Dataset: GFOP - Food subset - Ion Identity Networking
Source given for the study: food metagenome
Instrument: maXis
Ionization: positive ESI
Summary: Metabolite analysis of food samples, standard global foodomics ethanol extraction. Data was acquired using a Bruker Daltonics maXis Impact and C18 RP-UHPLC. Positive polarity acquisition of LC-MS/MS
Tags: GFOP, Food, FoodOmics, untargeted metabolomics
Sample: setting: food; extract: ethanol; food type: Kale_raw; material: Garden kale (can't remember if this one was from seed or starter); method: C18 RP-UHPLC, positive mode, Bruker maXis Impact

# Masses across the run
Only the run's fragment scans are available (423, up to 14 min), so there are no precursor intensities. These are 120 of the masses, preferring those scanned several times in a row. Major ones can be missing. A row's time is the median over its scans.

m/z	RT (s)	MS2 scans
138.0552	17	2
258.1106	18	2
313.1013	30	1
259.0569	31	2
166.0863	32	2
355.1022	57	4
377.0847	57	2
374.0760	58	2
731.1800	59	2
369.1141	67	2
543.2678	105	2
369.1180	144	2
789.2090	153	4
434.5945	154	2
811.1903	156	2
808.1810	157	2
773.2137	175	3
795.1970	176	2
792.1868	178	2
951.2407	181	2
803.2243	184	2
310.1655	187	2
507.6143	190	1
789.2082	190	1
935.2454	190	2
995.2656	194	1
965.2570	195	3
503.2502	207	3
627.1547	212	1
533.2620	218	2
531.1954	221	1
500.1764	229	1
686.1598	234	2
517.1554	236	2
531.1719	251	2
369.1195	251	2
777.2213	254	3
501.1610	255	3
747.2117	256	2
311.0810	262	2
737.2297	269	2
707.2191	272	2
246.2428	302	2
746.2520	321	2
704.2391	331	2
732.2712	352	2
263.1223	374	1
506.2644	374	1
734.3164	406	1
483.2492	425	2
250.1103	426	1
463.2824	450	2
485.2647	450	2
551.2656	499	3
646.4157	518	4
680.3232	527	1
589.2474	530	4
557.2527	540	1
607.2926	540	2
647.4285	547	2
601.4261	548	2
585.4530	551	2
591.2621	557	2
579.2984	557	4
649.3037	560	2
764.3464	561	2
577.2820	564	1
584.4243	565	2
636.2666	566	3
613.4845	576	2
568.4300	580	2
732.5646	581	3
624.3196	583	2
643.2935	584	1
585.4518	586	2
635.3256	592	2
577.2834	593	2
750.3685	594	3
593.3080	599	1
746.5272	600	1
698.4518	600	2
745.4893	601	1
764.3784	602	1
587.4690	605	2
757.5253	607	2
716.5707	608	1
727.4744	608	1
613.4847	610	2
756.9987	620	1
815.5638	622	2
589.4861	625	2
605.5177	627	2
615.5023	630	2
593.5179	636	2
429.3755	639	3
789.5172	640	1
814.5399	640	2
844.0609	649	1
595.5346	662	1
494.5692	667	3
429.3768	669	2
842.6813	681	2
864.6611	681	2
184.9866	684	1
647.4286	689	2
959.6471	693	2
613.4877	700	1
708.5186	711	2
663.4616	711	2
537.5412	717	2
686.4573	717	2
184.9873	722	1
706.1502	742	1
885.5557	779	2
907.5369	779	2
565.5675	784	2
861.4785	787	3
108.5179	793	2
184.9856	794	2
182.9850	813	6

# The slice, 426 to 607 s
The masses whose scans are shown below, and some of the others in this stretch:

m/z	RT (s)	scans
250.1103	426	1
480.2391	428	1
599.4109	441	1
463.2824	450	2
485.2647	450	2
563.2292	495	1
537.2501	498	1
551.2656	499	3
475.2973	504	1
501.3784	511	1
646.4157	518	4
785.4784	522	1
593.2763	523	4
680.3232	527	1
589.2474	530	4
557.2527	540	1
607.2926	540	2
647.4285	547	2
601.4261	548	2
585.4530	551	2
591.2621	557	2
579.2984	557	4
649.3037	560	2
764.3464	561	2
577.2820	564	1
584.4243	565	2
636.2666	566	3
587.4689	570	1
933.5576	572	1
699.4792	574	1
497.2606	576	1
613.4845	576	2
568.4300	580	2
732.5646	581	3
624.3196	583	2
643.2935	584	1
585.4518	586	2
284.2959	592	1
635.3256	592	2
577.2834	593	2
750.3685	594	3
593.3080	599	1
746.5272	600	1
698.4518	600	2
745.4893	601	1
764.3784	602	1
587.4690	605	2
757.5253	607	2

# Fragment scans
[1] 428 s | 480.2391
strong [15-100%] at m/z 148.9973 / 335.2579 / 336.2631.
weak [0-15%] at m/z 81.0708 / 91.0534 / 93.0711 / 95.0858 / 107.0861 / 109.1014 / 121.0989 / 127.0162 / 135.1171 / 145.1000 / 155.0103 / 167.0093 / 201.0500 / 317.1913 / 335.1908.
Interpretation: By mass alone: 135.1171 C10H15+, 109.1014 C8H13+, 107.0861 C8H11+, 95.0858 C7H11+. No confident formula. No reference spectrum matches.

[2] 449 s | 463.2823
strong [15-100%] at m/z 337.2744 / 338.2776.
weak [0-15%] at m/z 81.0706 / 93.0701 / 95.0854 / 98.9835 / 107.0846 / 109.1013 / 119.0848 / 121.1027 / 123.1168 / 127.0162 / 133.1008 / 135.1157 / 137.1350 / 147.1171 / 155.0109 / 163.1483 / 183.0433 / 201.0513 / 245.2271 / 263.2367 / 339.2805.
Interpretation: [M+H]+ of C23H43O7P; a weak lead is CCCCCC=CCC=CCCCCCCCC(=O)OCC(O)COP(=O)(O)OCC or something close to it. Estimated probability 0.53. Likely class: Glycerophospholipids.
Peak assignments: 337.2744 = C21H37O3+ | 263.2367 = C18H31O+ | 201.0513 = C5H14O6P+ | 183.0433 = C12H7O2+ | 155.0109 = C3H8O5P+ | 133.1008 = C10H13+ | 127.0162 = C2H8O4P+ | 123.1168 = C9H15+ | 109.1013 = C8H13+ | 98.9835 = H4O4P+ | 95.0854 = C7H11+ | 81.0706 = C6H9+
Possible structures for C23H43O7P [M+H]+ (probability): CCCCCC=CCC=CCCCCCCCC(=O)OCC(O)COP(=O)(O)OCC 0.41 | CCCCCC=CCC=CCCCCCCCC(=O)OC(CO)COP(=O)(O)OCC (in silico) 0.05 | none of these 0.54

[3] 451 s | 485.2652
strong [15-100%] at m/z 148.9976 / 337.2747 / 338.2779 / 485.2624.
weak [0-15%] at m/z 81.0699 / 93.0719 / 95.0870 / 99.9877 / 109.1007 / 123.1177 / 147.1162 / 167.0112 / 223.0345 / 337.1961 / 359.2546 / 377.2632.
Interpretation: Elutes with scan 2, and the two masses fit one molecule, C23H43O7P, as [M+H]+ there and [M+Na]+ here. [M+Na]+ of C23H43O7P; a weak lead is CCCCCC=CCC=CCCCCCCCC(=O)OCC(O)COP(=O)(O)OCC or something close to it. Estimated probability 0.52. Likely class: Glycerophospholipids.
Peak assignments: 485.2624 = C23H43NaO7P+ (precursor) | 359.2546 = C21H36NaO3+ | 337.2747 = C21H37O3+ | 223.0345 = C5H13NaO6P+ | 148.9976 = C2H7NaO4P+ | 109.1007 = C8H13+ | 81.0699 = C6H9+
Possible structures for C23H43O7P [M+Na]+ (probability): CCCCCC=CCC=CCCCCCCCC(=O)OCC(O)COP(=O)(O)OCC 0.35 | CCCCCC=CCC=CCCCCCCCC(=O)OCC(O)COP(=O)(OC)OC (in silico) 0.07 | none of these 0.58

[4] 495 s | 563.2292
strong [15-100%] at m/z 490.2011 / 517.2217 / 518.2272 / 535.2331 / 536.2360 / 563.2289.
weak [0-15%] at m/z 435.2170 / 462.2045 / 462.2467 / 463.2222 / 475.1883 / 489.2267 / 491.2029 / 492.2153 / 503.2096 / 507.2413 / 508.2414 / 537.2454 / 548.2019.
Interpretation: Mass differences fit CO to 535.2331, CH2O2 to 517.2217. Tentative formulas, best first: C28H34F3N4O3S+ 0.17. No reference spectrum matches.

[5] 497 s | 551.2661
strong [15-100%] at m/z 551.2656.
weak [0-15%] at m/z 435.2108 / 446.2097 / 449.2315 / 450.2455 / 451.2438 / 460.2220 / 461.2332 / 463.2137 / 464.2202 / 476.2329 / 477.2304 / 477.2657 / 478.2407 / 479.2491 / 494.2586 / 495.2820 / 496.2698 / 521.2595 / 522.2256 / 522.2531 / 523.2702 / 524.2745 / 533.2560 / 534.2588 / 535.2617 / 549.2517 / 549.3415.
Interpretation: Mass differences fit H2O to 533.2560, CO to 523.2702, C2H2O3 to 477.2657. No confident formula. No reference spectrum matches.

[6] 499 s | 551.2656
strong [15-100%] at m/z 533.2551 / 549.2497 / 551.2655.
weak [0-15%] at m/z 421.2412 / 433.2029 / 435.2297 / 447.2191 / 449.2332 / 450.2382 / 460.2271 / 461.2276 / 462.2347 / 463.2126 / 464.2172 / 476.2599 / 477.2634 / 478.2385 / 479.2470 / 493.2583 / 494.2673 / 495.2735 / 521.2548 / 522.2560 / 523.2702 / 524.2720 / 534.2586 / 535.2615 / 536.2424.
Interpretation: Mass differences fit H2O to 533.2551, CO to 523.2702, CH2O to 521.2548. Tentative formulas, best first: C27H44NaO8S+ 0.73; C33H35N4O4+ 0.26. If right, neutral C27H44O8S, [M+Na]+. Assuming C27H44NaO8S+: assigned ions: 533.2551 C27H42NaO7S+, 523.2702 C26H44NaO7S+, 521.2548 C26H42NaO7S+, 495.2735 C25H44NaO6S+, 493.2583 C25H42NaO6S+, 477.2634 C25H42NaO5S+, 421.2412 C24H37O4S+. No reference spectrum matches.

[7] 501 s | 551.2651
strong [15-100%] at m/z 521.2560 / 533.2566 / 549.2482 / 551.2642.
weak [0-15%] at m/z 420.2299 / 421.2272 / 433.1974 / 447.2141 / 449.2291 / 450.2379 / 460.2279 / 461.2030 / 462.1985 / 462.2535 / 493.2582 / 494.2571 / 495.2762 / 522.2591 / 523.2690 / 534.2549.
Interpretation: Tentative formulas, best first: C33H35N4O4+ 0.23. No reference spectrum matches.

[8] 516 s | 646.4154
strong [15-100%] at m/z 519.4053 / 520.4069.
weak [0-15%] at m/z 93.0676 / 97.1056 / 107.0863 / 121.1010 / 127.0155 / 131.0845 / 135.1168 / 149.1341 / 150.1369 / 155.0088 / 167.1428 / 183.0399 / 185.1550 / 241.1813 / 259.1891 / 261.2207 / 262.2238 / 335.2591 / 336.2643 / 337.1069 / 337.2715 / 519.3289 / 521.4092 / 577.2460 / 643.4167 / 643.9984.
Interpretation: By mass alone: 167.1428 C11H19O+, 135.1168 C10H15+, 121.1010 C9H13+. No confident formula. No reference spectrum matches.

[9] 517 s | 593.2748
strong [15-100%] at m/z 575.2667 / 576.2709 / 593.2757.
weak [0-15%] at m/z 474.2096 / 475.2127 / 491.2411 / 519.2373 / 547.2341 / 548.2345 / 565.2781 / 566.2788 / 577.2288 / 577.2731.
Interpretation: Mass differences fit CO to 565.2781, C2H6O to 547.2341. No confident formula. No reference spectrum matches.

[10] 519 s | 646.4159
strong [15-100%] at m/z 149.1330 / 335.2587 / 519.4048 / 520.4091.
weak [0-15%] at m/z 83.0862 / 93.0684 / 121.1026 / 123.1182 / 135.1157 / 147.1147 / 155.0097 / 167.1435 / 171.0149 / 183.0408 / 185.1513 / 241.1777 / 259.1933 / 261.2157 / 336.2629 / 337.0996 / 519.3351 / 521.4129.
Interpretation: By mass alone: 167.1435 C11H19O+, 149.1330 C11H17+. No confident formula. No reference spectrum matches.

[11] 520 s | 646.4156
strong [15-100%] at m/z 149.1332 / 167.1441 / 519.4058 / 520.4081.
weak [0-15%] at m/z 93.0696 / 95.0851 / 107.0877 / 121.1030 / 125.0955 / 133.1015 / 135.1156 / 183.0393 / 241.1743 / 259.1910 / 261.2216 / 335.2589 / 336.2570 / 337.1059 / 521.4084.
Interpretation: By mass alone: 133.1015 C10H13+, 95.0851 C7H11+, 93.0696 C7H9+. No confident formula. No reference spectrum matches.

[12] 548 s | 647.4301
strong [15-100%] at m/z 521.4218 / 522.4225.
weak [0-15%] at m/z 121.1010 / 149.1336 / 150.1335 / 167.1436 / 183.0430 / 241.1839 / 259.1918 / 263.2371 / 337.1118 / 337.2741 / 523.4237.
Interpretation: Likely formula C34H63O9P ([M+H]+, ion C34H64O9P+). Estimated probability 0.75.
Peak assignments: 521.4218 = C32H57O5+ | 337.2741 = C21H37O3+ | 263.2371 = C18H31O+ | 183.0430 = C12H7O2+ | 167.1436 = C11H19O+ | 121.1010 = C9H13+
Possible structures for C34H63O9P [M+H]+ (probability): CCCCCC=CCC=CCCCCCCCC(=O)OC(COC(=O)CCCCCCCCCCO)COP(=O)(O)OCC (in silico) 0.11 | CCCCCC=CCC=CCCCCCCCC(=O)OCC(COP(=O)(O)OCC)OC(=O)CCCCCCCCCCO (in silico) 0.05 | none of these 0.84

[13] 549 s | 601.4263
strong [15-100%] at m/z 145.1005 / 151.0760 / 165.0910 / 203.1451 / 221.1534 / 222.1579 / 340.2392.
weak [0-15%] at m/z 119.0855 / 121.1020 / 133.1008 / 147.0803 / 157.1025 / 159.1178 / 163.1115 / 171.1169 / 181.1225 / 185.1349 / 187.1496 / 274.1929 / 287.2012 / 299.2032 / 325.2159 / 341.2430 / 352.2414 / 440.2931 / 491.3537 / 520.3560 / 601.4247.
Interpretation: Tentative composition C40H57O4+. Estimated probability 0.79.
Peak assignments: 601.4247 = C40H57O4+ (precursor) | 520.3560 = C34H48O4+• | 491.3537 = C33H47O3+ | 440.2931 = C28H40O4+• | 340.2392 = C23H32O2+• | 325.2159 = C22H29O2+ | 287.2012 = C19H27O2+ | 221.1534 = C14H21O2+ | 181.1225 = C11H17O2+ | 171.1169 = C13H15+ | 165.0910 = C10H13O2+ | 163.1115 = C11H15O+ | 151.0760 = C9H11O2+ | 147.0803 = C10H11O+ | 145.1005 = C11H13+ | 133.1008 = C10H13+ | 121.1020 = C9H13+ | 119.0855 = C9H11+

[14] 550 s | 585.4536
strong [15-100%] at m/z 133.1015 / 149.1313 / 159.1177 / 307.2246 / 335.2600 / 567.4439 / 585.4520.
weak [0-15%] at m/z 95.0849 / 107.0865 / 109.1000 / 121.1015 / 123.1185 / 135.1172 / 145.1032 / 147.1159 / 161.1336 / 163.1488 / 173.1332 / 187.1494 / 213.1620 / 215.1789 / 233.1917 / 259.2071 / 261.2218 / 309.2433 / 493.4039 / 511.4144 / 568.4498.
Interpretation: Mass differences fit H2O to 567.4439. By mass alone: 135.1172 C10H15+, 133.1015 C10H13+, 121.1015 C9H13+, 95.0849 C7H11+. No confident formula. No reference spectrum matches.

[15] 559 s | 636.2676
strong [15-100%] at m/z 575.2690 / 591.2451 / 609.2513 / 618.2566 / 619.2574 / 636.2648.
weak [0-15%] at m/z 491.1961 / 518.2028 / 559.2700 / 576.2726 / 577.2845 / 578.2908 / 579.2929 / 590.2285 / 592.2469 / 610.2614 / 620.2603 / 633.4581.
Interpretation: Mass differences fit H2O to 618.2566, CH3NO to 591.2451. No confident formula. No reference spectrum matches.

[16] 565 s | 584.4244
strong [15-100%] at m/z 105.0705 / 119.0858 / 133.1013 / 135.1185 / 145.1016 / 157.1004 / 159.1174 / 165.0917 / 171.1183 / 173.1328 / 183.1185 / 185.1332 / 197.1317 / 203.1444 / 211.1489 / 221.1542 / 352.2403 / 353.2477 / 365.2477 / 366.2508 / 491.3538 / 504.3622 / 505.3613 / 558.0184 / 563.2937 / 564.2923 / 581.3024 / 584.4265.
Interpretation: By mass alone: 173.1328 C13H17+, 159.1174 C12H15+, 157.1004 C12H13+, 145.1016 C11H13+, 133.1013 C10H13+, 119.0858 C9H11+, 105.0705 C8H9+. No confident formula. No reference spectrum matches.

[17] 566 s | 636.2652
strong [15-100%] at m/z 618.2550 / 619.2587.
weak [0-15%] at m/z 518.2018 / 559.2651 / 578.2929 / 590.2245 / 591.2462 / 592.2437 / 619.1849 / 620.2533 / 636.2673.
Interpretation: Mass differences fit H2O to 618.2550. No confident formula. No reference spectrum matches.

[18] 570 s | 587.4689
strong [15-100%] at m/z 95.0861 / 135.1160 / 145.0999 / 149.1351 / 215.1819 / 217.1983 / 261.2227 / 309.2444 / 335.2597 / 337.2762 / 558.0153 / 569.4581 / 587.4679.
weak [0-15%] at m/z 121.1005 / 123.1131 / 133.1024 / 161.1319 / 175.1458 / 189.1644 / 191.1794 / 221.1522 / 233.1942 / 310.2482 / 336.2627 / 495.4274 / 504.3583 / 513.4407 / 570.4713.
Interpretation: Mass differences fit H2O to 569.4581. By mass alone: 161.1319 C12H17+, 135.1160 C10H15+, 121.1005 C9H13+, 95.0861 C7H11+. No confident formula. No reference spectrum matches.

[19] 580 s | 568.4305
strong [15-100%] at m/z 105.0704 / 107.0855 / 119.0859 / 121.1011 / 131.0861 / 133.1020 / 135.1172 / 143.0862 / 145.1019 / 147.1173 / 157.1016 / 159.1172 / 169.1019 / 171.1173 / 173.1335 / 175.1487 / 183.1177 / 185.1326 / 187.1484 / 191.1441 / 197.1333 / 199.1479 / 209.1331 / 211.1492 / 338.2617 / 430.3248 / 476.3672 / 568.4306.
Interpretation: By mass alone: 171.1173 C13H15+, 159.1172 C12H15+, 157.1016 C12H13+, 147.1173 C11H15+, 135.1172 C10H15+, 131.0861 C10H11+, 121.1011 C9H13+, 119.0859 C9H11+, 107.0855 C8H11+, 105.0704 C8H9+. No confident formula. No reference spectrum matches.

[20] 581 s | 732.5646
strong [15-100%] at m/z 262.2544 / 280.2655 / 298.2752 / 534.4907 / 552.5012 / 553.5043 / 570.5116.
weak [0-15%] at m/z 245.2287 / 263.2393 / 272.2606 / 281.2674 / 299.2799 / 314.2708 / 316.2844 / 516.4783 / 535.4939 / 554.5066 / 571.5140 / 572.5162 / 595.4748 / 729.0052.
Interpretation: Tentative composition C40H78NO10+. A better scan would help confirm this.

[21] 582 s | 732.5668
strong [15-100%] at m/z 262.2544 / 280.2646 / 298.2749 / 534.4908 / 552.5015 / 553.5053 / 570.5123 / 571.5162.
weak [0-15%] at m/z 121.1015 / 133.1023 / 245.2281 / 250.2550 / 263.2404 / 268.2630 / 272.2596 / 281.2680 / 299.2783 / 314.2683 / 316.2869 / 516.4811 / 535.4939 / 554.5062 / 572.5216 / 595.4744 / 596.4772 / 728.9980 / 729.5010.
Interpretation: Mass differences fit C6H10O5 to 570.5123, C6H12O6 to 552.5015. No confident formula. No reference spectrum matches.

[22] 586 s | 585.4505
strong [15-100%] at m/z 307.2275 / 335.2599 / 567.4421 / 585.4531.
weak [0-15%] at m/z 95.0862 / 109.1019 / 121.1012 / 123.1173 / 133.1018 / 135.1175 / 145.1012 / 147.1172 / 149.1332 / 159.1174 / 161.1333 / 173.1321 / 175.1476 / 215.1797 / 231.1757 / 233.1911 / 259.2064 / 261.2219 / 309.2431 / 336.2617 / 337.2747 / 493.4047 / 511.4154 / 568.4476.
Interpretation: Composition C37H61O5+; not identified further. Estimated probability 1.00. Likely class: Glycerolipids.
Peak assignments: 585.4531 = C37H61O5+ (precursor) | 567.4421 = C37H59O4+ (H2O lost) | 511.4154 = C34H55O3+ (C3H6O2 lost) | 493.4047 = C34H53O2+ (C3H8O3 lost) | 337.2747 = C21H37O3+ | 309.2431 = C19H33O3+ | 307.2275 = C19H31O3+ | 261.2219 = C18H29O+ | 259.2064 = C18H27O+ | 215.1797 = C16H23+ | 175.1476 = C13H19+ | 173.1321 = C13H17+ | 159.1174 = C12H15+ | 149.1332 = C11H17+ | 147.1172 = C11H15+ | 145.1012 = C11H13+ | 135.1175 = C10H15+ | 133.1018 = C10H13+ | 123.1173 = C9H15+ | 121.1012 = C9H13+ | 109.1019 = C8H13+ | 95.0862 = C7H11+

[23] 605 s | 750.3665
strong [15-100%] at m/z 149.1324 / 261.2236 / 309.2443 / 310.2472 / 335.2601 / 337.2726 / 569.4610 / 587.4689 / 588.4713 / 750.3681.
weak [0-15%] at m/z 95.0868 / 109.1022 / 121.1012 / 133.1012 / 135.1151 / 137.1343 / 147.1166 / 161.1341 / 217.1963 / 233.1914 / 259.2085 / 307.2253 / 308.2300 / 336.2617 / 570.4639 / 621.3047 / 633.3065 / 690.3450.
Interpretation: Mass differences fit C2H4O2 to 690.3450. By mass alone: 149.1324 C11H17+, 147.1166 C11H15+, 133.1012 C10H13+, 121.1012 C9H13+. No confident formula. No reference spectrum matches.

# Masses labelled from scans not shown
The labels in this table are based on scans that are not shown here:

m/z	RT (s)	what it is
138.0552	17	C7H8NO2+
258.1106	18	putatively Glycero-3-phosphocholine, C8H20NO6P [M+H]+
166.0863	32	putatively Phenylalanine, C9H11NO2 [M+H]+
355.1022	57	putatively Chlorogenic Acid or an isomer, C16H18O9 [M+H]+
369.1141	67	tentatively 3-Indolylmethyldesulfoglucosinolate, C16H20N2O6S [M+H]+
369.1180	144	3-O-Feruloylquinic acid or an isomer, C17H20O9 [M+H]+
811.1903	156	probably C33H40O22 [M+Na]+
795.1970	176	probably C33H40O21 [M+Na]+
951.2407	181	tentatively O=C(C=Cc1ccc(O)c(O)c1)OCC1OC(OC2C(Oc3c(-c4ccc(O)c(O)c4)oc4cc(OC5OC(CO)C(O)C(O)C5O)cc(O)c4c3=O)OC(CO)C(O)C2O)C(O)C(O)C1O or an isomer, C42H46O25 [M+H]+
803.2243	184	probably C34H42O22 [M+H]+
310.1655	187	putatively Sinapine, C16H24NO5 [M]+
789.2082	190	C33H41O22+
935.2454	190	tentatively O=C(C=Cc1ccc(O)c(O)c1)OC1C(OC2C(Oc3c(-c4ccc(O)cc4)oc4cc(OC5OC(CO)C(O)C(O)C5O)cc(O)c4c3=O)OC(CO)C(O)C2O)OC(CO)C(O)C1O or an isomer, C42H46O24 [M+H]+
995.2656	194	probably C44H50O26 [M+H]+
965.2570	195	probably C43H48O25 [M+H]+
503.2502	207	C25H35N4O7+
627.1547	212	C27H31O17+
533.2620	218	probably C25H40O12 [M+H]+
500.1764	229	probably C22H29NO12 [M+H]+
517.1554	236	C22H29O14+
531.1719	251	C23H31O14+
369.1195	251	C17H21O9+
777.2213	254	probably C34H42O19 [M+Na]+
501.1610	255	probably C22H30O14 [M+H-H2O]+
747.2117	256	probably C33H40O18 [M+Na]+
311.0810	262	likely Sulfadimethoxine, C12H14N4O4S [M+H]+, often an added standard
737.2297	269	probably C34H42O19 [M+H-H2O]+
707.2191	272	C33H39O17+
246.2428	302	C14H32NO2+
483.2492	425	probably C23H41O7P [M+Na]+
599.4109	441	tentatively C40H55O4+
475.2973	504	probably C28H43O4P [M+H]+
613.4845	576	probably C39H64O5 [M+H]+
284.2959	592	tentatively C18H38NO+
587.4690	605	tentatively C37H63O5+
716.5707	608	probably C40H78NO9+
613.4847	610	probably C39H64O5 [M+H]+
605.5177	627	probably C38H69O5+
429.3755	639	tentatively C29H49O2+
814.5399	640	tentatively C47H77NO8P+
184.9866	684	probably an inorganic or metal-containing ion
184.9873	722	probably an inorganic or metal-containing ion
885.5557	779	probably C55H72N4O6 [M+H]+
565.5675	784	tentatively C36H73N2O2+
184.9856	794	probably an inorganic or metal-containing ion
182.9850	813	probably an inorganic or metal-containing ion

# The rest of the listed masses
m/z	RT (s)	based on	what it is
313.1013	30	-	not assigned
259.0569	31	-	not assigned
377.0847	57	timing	probably [M+Na]+ of the molecule that gives 355.1022 (putatively Chlorogenic Acid or an isomer)
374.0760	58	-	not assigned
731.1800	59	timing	probably [2M+Na]+ of the molecule that gives 355.1022 (putatively Chlorogenic Acid or an isomer)
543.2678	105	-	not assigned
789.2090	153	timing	probably [M+H]+ of the molecule that gives 811.1903 (C33H40O22)
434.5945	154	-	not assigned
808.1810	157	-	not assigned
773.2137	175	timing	probably [M+H]+ of the molecule that gives 795.1970 (C33H40O21)
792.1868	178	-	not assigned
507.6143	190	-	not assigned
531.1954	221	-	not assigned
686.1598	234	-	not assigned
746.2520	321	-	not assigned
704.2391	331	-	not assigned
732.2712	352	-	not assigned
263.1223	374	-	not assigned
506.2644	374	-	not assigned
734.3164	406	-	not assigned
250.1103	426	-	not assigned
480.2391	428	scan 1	not assigned
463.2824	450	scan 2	tentatively CCCCCC=CCC=CCCCCCCCC(=O)OCC(O)COP(=O)(O)OCC or an isomer, C23H43O7P [M+H]+
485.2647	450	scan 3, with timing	probably [M+Na]+ of the molecule that gives 463.2824 (tentatively CCCCCC=CCC=CCCCCCCCC(=O)OCC(O)COP(=O)(O)OCC or an isomer)
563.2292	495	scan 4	not assigned
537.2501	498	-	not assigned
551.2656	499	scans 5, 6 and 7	not assigned
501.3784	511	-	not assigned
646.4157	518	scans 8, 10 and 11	not assigned
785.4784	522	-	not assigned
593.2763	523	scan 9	not assigned
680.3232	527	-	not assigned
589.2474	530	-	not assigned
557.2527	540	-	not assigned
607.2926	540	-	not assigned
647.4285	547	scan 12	probably C34H63O9P [M+H]+
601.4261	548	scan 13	tentatively C40H57O4+
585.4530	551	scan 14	not assigned
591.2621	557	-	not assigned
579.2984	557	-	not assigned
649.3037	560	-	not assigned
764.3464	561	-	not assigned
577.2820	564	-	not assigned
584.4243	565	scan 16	not assigned
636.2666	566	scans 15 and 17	not assigned
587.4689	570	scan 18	not assigned
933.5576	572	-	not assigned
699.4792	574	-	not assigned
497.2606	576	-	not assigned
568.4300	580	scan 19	not assigned
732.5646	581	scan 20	tentatively C40H78NO10+
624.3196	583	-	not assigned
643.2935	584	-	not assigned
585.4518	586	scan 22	C37H61O5+
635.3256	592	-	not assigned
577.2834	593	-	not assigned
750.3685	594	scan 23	not assigned
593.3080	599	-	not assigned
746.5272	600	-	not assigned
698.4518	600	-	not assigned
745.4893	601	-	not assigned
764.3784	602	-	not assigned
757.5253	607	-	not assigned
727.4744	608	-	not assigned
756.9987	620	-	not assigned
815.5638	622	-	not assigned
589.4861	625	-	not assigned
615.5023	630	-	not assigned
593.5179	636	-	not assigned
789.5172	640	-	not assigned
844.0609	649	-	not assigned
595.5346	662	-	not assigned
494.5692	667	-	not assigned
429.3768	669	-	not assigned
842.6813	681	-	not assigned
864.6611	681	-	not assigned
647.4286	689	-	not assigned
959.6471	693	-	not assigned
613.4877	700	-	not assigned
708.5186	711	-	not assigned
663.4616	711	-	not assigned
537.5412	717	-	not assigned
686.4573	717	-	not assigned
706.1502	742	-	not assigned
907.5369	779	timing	probably [M+Na]+ of the molecule that gives 885.5557 (C55H72N4O6)
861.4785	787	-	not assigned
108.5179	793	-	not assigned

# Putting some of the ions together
- At 57 s, 3 masses probably come from one molecule, putatively Chlorogenic Acid or an isomer (C16H18O9): 355.1022 [M+H]+, 377.0847 [M+Na]+ and 731.1800 [2M+Na]+.
- At 156 s, 2 masses probably come from one molecule, C33H40O22: 811.1903 [M+Na]+ and 789.2090 [M+H]+.
- At 176 s, 2 masses probably come from one molecule, C33H40O21: 795.1970 [M+Na]+ and 773.2137 [M+H]+.
- At 450 s, 2 masses probably come from one molecule, tentatively CCCCCC=CCC=CCCCCCCCC(=O)OCC(O)COP(=O)(O)OCC or an isomer (C23H43O7P): 463.2824 [M+H]+ and 485.2647 [M+Na]+.
- At 779 s, 2 masses probably come from one molecule, C55H72N4O6: 885.5557 [M+H]+ and 907.5369 [M+Na]+.